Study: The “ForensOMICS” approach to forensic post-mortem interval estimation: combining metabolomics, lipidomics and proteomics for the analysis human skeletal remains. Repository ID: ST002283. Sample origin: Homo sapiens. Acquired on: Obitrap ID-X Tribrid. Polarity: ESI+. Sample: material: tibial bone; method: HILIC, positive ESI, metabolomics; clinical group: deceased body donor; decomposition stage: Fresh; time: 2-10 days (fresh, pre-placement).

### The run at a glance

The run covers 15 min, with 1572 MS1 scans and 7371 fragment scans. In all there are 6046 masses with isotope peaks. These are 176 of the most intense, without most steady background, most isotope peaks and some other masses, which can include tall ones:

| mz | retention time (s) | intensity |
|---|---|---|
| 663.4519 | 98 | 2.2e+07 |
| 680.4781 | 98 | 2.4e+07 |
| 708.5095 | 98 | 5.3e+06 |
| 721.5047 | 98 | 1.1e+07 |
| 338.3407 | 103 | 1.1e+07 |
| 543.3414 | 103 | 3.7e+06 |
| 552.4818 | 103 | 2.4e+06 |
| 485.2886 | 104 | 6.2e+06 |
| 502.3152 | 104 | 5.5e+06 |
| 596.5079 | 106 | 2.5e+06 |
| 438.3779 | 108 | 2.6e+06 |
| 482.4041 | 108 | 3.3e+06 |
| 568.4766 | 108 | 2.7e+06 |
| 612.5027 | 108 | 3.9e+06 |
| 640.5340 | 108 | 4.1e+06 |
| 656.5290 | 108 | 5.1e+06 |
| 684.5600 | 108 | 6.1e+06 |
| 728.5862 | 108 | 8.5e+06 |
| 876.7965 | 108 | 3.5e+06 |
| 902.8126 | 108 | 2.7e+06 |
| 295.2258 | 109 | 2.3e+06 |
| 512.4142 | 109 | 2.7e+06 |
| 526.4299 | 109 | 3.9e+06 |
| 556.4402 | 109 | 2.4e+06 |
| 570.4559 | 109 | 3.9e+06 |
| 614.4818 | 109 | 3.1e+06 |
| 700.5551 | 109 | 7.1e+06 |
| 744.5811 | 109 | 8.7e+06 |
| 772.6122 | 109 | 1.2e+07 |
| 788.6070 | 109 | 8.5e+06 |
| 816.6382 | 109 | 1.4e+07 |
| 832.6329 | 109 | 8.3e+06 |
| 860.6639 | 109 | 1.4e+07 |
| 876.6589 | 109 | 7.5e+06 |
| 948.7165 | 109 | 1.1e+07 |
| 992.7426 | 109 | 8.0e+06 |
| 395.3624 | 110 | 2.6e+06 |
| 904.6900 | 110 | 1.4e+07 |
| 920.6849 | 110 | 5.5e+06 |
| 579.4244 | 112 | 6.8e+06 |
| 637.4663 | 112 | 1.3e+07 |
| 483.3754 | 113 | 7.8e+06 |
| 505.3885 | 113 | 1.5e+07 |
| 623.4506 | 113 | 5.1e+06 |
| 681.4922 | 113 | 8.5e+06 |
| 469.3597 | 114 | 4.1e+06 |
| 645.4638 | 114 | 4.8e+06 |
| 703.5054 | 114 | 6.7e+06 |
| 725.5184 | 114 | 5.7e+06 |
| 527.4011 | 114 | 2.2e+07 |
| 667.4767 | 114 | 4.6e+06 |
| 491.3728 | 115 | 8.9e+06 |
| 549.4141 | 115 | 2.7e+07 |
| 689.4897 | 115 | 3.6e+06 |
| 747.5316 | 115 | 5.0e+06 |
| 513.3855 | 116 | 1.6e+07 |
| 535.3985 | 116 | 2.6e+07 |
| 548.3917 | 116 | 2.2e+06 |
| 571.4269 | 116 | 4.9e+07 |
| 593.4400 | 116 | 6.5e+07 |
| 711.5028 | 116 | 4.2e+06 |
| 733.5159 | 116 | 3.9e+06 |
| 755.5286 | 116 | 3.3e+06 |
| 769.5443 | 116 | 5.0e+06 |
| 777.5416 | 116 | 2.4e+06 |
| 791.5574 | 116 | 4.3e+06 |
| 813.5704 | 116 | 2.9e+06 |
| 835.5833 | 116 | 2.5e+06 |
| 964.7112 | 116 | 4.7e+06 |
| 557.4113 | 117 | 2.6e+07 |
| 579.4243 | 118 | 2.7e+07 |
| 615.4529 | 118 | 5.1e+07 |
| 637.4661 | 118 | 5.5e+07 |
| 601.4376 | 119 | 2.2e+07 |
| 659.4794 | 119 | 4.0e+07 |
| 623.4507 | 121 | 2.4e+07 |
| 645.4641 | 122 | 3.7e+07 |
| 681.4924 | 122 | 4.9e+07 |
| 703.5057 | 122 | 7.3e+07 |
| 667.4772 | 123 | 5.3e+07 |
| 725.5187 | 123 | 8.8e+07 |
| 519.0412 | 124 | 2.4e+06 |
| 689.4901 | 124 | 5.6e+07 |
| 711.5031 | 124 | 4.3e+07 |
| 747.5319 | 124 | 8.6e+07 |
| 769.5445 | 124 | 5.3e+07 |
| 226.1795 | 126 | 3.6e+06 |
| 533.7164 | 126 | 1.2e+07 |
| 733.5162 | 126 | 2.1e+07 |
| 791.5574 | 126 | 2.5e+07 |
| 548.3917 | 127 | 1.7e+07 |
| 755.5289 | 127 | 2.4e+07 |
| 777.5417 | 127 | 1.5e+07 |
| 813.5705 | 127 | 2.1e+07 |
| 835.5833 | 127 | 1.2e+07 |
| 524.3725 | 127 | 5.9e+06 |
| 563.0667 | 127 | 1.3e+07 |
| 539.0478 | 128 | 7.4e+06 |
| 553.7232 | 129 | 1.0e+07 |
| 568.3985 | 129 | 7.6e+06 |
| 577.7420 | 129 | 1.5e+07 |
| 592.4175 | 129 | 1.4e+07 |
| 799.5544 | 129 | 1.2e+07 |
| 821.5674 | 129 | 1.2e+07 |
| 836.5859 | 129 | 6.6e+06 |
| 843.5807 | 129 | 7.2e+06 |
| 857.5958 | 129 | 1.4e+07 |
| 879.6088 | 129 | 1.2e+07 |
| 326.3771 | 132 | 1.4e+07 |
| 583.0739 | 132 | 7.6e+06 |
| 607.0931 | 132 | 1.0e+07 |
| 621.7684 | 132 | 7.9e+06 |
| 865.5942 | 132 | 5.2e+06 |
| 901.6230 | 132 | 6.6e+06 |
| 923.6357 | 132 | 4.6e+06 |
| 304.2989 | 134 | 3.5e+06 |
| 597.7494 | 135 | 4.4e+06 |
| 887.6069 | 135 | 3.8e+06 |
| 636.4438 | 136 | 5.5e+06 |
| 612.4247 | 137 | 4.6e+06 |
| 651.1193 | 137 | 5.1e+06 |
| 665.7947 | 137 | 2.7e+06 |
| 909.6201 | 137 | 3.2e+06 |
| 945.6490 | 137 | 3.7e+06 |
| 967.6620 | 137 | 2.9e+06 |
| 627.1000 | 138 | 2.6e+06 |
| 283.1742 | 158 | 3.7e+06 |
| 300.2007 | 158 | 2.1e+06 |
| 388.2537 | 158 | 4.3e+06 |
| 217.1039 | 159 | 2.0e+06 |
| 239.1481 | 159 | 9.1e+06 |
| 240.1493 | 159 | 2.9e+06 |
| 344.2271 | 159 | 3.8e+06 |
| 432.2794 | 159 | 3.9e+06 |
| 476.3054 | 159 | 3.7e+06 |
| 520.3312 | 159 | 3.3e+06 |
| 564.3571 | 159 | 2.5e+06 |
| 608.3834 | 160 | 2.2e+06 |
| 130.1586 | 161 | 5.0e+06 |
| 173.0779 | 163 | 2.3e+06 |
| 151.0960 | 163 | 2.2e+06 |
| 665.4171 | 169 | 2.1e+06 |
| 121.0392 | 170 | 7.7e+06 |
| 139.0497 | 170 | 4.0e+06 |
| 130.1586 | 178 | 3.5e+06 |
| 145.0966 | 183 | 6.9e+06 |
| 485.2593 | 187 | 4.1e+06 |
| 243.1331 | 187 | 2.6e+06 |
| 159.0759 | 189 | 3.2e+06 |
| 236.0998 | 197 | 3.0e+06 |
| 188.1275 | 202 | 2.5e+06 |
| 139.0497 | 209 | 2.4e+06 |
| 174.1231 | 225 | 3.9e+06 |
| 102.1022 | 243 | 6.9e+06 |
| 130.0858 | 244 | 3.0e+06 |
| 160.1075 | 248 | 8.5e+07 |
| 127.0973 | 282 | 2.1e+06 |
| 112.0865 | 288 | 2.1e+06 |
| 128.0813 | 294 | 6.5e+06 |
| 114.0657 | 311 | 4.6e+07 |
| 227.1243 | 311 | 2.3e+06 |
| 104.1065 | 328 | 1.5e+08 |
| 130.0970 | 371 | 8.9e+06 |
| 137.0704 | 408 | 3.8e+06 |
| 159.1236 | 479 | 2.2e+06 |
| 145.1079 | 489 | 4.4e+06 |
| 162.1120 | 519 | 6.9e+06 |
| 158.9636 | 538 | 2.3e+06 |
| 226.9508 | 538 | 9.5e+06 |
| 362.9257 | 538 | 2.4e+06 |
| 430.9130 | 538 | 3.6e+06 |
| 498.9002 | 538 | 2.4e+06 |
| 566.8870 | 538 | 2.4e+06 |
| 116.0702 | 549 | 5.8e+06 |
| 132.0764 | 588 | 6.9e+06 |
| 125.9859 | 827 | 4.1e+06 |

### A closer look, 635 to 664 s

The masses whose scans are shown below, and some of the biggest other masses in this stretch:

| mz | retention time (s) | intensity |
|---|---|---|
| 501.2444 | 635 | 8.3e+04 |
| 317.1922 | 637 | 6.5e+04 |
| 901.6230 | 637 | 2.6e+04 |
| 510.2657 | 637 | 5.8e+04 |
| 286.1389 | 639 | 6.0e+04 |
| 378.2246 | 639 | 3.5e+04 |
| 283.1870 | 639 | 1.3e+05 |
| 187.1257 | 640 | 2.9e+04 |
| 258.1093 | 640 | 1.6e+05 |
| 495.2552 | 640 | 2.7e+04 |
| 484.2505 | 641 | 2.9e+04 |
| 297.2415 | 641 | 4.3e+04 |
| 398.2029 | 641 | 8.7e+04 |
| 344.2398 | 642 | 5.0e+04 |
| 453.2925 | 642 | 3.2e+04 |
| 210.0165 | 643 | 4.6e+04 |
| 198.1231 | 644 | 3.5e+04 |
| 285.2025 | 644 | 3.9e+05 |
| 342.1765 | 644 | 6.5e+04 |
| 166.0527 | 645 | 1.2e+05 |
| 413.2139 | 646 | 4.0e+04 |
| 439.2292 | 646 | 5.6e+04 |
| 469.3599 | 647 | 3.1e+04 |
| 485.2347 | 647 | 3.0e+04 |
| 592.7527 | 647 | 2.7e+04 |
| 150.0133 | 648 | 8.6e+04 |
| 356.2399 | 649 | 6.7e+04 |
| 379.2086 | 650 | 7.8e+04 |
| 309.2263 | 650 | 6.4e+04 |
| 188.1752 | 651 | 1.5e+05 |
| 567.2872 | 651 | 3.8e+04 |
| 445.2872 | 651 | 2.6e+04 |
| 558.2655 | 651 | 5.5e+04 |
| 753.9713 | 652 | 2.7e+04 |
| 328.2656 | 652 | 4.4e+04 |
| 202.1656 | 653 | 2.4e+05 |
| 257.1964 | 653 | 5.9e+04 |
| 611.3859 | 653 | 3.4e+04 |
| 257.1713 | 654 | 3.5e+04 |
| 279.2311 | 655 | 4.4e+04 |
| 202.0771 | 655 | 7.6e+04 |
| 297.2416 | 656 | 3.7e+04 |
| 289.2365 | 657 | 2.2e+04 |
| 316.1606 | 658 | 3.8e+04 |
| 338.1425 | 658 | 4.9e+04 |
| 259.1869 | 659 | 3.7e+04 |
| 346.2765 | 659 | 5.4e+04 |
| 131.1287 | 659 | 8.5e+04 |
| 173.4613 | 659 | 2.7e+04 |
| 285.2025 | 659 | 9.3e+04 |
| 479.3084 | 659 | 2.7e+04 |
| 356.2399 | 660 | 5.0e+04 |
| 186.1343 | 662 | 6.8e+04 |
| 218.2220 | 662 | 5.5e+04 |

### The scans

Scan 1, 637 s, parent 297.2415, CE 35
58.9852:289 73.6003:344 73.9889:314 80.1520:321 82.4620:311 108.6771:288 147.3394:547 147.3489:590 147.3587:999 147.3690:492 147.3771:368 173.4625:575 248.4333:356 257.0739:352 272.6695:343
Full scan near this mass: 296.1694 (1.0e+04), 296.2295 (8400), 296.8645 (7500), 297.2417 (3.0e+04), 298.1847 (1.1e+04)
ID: Ion formula probably C18H33O3+. Much of the strong signal is not assigned to this ion.

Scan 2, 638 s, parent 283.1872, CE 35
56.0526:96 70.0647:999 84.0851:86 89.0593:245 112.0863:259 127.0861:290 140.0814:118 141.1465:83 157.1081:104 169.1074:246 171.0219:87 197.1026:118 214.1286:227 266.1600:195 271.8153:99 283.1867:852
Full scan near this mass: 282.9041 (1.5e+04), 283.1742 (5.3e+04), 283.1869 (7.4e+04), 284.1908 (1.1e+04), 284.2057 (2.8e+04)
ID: Ion C12H23N6O2+, likely [M+H]+ of C12H22N6O2; structure open. (p = 0.83). Likely class: Carboxylic acids and derivatives.
Assigned peaks:
70.0647: C4H8N+
112.0863: C5H10N3+
127.0861: C6H11N2O+
140.0814: C6H10N3O+
157.1081: C6H13N4O+
169.1074: C7H13N4O+
197.1026: C8H13N4O2+ (loss of C4H10N2)
214.1286: C8H16N5O2+ (loss of C4H7N)
266.1600: C12H20N5O2+ (loss of NH3)
283.1867: C12H23N6O2+ (precursor)

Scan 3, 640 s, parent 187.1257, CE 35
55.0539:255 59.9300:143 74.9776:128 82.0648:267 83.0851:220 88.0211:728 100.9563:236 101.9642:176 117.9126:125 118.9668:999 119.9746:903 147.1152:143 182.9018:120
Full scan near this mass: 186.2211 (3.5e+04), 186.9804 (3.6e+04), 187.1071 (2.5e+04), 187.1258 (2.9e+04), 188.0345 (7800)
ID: The ion is C9H19N2S+. A better scan would help confirm this. Much of the strong signal is not assigned to this ion. The spectrum may be mixed.

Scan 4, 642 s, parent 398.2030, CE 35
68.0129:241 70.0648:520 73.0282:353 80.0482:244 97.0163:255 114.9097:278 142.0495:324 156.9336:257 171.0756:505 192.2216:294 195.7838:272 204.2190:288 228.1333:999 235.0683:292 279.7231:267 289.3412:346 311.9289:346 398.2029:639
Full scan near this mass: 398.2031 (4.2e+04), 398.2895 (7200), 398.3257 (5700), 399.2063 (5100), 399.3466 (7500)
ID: Ion C17H28N5O6+, likely [M+H]+ of C17H27N5O6; structure open. A better scan would help confirm this. (p = 0.91).
Assigned peaks:
68.0129: C3H2NO+
70.0648: C4H8N+
73.0282: C3H5O2+
80.0482: C5H6N+
97.0163: C4H3NO2+•
142.0495: C6H8NO3+
171.0756: C7H11N2O3+
228.1333: C10H18N3O3+
235.0683: C9H9N5O3+•
398.2029: C17H28N5O6+ (precursor)

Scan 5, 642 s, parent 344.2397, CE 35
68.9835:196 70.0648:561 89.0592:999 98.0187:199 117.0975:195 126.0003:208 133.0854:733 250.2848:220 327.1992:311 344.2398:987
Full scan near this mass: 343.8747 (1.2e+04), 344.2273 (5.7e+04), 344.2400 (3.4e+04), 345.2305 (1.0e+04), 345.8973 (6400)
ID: No annotation. The spectrum may be mixed.

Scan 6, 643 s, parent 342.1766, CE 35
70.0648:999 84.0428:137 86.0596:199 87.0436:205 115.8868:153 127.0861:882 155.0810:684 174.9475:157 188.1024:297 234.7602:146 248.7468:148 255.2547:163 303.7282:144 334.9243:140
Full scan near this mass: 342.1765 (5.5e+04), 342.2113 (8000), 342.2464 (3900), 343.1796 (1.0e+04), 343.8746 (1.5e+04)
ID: No annotation.

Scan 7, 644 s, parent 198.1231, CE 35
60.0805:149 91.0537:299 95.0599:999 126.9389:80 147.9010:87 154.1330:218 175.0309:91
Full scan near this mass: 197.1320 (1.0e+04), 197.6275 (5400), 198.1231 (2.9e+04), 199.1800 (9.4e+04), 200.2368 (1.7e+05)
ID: Tentatively Hercynine, C[N+](C)(C)C(Cc1cnc[nH]1)C(=O)[O-] (C9H15N3O2, [M+H]+). (p = 0.63).
Assigned peaks:
60.0805: C3H10N+
91.0537: C7H7+
95.0599: C5H7N2+
154.1330: C8H16N3+ (loss of CO2)
Ranked candidates for C9H15N3O2 [M+H]+:
Hercynine, C[N+](C)(C)C(Cc1cnc[nH]1)C(=O)[O-] (63%)
other (37%)

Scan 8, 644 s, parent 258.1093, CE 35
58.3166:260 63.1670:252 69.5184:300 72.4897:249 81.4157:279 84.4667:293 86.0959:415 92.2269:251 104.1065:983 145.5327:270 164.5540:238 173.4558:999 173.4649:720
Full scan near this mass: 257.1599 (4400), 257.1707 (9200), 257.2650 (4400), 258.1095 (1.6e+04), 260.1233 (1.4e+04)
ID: The ion is C8H21NO6P+. A better scan would help confirm this. Much of the strong signal is not assigned to this ion.

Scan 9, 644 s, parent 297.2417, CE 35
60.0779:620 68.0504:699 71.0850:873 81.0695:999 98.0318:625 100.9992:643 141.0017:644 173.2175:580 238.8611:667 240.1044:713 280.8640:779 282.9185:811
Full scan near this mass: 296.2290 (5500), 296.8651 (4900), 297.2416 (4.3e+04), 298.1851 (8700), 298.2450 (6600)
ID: A weak lead: FA 18:2;O, C18H32O3, [M+H]+. Much of the strong signal is not assigned to this ion.

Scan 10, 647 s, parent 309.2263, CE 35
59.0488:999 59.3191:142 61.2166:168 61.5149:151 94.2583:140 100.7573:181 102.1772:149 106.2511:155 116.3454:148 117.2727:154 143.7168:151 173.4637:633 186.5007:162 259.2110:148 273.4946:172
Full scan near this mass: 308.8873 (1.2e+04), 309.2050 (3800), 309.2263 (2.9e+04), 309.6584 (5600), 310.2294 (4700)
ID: Ion formula probably C15H33O6+. A better scan would help confirm this. Much of the strong signal is not assigned to this ion.

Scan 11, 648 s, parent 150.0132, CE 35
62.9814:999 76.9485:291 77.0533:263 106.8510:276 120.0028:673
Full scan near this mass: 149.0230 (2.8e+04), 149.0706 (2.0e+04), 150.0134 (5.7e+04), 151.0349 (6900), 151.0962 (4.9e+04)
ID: Reads as inorganic or metal-containing ion. (p = 0.65)

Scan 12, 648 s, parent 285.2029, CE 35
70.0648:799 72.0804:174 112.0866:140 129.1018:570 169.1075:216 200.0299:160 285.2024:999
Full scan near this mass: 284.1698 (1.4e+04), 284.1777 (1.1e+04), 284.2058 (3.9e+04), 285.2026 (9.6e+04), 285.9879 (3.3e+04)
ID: Ion C12H25N6O2+, likely [M+H]+ of C12H24N6O2; structure open. A better scan would help confirm this. (p = 0.92).
Assigned peaks:
70.0648: C4H8N+
72.0804: C4H10N+
112.0866: C5H10N3+
129.1018: C6H13N2O+
169.1075: C7H13N4O+
285.2024: C12H25N6O2+ (precursor)
Ranked candidates for C12H24N6O2 [M+H]+:
N=C(N)NCCCCNC(=O)C1CCCN1C(=O)CN (in silico) (20%)
other (80%)

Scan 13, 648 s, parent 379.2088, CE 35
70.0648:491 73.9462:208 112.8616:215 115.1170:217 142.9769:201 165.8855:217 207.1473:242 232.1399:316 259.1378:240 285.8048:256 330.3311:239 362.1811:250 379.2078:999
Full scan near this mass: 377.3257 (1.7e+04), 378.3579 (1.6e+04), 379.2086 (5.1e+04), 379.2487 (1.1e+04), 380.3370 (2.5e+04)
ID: The ion is C17H27N6O4+. A better scan would help confirm this.

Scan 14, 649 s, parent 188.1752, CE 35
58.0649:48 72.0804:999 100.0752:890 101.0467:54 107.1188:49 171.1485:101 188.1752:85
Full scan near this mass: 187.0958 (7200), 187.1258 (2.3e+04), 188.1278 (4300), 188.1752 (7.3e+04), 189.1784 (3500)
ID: Tentatively N1-Acetylspermidine, CC(=O)NCCCNCCCCN (C9H21N3O, [M+H]+). (p = 0.51). Likely class: Carboximidic acids and derivatives.
Assigned peaks:
58.0649: C3H8N+
72.0804: C4H10N+
100.0752: C5H10NO+ (loss of C4H12N2)
171.1485: C9H19N2O+ (loss of NH3)
188.1752: C9H22N3O+ (precursor)
Ranked candidates for C9H21N3O [M+H]+:
N1-Acetylspermidine, CC(=O)NCCCNCCCCN (51%)
N8-Acetylspermidine, CC(=O)NCCCCNCCCN (6%)
other (43%)

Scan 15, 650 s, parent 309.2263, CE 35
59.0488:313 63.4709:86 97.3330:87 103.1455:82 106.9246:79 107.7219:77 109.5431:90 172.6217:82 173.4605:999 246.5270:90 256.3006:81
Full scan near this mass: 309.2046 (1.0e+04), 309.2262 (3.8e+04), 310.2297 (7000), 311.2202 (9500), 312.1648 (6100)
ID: Ion formula probably C15H33O6+. Much of the strong signal is not assigned to this ion.

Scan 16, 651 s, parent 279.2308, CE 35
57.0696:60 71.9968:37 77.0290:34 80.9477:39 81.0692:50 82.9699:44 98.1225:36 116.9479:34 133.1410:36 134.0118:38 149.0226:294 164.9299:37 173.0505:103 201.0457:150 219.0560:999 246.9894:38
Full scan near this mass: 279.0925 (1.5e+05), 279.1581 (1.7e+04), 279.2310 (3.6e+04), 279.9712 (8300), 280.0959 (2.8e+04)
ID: The ion is C18H31O2+. Another ion of the same compound would help confirm this. Much of the strong signal is not assigned to this ion. The spectrum may be mixed.

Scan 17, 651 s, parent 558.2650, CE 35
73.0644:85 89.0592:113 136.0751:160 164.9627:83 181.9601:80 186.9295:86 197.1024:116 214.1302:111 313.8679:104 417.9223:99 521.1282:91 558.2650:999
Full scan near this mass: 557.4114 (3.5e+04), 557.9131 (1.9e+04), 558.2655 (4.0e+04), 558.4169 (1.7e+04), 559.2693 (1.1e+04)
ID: Ion C26H36N7O7+, likely [M+H]+ of C26H35N7O7; structure open. (p = 0.93). Likely class: Polypeptides. A better scan would help confirm this.
Assigned peaks:
73.0644: C4H9O+
136.0751: C8H10NO+
197.1024: C8H13N4O2+
558.2650: C26H36N7O7+ (precursor)
Ranked candidates for C26H35N7O7 [M+H]+:
N=C(N)NCCCC(NC(=O)CN)C(=O)NC(Cc1ccc(O)cc1)C(=O)NC(Cc1ccc(O)cc1)C(=O)O (in silico) (12%)
other (88%)

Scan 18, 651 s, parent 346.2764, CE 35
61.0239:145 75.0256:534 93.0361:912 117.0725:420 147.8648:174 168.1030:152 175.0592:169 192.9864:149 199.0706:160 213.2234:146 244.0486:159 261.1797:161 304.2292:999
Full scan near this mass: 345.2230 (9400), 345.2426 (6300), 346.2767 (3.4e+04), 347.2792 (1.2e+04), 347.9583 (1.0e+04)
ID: Ranked ion formulas (unconfirmed): C19H40NO2S+, score 0.14. Precursor loses C3H6 to 304.2292.

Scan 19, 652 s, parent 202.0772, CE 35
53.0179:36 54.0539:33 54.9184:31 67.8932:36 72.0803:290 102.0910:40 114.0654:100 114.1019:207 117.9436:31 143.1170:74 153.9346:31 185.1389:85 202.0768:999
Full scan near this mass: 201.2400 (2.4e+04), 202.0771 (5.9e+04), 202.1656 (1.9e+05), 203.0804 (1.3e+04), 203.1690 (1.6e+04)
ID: Unknown. The spectrum may be mixed.

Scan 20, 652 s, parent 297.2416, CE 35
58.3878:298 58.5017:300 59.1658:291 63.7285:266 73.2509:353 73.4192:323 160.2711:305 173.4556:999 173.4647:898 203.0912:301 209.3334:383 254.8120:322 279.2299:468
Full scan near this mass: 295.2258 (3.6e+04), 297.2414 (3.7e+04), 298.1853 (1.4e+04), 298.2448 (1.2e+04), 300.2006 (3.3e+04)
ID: Ion C18H33O3+, likely [M+H]+ of C18H32O3; structure open. Much of the strong signal is not assigned to this ion.

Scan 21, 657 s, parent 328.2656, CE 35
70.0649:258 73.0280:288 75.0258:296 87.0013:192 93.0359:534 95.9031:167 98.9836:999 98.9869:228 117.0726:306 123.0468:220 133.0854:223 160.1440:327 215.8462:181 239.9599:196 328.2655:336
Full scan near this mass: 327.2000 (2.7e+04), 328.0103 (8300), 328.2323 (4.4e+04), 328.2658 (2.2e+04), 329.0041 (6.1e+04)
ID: No annotation. The spectrum may be mixed.

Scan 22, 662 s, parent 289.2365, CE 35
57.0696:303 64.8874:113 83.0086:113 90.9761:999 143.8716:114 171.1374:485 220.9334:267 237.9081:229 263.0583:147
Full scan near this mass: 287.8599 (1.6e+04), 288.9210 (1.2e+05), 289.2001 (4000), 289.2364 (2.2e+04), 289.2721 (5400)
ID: Ion C16H33O4+, likely [M+H]+ of C16H32O4; structure open. Much of the strong signal is not assigned to this ion. The spectrum may be mixed.

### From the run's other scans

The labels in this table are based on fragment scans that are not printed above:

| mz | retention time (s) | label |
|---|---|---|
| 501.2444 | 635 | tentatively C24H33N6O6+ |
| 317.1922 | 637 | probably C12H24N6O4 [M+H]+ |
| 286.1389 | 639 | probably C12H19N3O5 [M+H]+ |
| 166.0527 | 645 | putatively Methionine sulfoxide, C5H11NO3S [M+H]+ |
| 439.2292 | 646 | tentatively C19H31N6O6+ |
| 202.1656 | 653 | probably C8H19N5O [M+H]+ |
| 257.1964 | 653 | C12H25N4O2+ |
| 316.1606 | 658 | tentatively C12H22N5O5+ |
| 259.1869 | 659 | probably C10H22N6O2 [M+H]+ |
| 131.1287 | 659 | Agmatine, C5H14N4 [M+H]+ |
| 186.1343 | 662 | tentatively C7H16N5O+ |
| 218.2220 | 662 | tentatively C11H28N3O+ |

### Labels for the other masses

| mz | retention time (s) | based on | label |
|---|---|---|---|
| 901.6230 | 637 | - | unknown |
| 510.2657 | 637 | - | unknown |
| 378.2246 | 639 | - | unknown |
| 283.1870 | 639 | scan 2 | probably C12H22N6O2 [M+H]+ |
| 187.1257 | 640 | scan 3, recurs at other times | probably C9H19N2S+ (the spectrum may be mixed) (perhaps background, or a peak's tail) |
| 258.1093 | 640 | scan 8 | probably C8H21NO6P+ (the spectrum may be mixed) |
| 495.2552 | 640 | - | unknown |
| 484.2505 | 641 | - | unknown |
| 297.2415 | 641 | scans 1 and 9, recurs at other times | tentatively FA 18:2;O, C18H32O3 [M+H]+ (the spectrum may be mixed) (perhaps background, or a peak's tail) |
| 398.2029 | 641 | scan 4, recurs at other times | probably C17H27N5O6 [M+H]+ (perhaps background, or a peak's tail) |
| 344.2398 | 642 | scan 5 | unknown |
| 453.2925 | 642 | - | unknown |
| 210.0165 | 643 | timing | probably [M+2Na-H]+ of the molecule that gives 166.0527 (putatively Methionine sulfoxide) |
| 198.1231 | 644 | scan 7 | tentatively Hercynine, C9H15N3O2 [M+H]+ |
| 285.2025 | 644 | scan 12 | probably C12H24N6O2 [M+H]+ |
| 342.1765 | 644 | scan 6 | unknown |
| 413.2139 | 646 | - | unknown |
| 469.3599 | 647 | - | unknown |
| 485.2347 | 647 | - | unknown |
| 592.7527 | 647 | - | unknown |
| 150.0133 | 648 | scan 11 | probably an inorganic or metal-containing ion |
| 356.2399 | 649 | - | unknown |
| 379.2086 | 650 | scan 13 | probably C17H27N6O4+ |
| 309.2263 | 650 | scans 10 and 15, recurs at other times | tentatively C15H33O6+ (the spectrum may be mixed) (perhaps background, or a peak's tail) |
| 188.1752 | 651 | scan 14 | tentatively N1-Acetylspermidine, C9H21N3O [M+H]+ |
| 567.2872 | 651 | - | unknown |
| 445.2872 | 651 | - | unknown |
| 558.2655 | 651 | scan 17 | probably C26H35N7O7 [M+H]+ |
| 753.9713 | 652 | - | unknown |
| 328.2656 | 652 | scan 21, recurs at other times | unknown (perhaps background, or a peak's tail) |
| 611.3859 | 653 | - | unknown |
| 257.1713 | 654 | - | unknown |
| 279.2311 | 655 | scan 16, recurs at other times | probably C18H31O2+ (the spectrum may be mixed) (perhaps background, or a peak's tail) |
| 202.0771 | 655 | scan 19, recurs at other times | unknown (perhaps background, or a peak's tail) |
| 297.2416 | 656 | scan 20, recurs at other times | probably C18H32O3 [M+H]+ (the spectrum may be mixed) (perhaps background, or a peak's tail) |
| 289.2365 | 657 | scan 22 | probably C16H32O4 [M+H]+ (the spectrum may be mixed) |
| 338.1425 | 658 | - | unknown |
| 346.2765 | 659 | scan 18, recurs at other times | unknown (perhaps background, or a peak's tail) |
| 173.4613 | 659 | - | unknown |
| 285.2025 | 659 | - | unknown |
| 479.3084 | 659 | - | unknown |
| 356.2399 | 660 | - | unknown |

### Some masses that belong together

- At 645 s, 2 masses probably come from one molecule, putatively Methionine sulfoxide (C5H11NO3S): 166.0527 [M+H]+ and 210.0165 [M+2Na-H]+.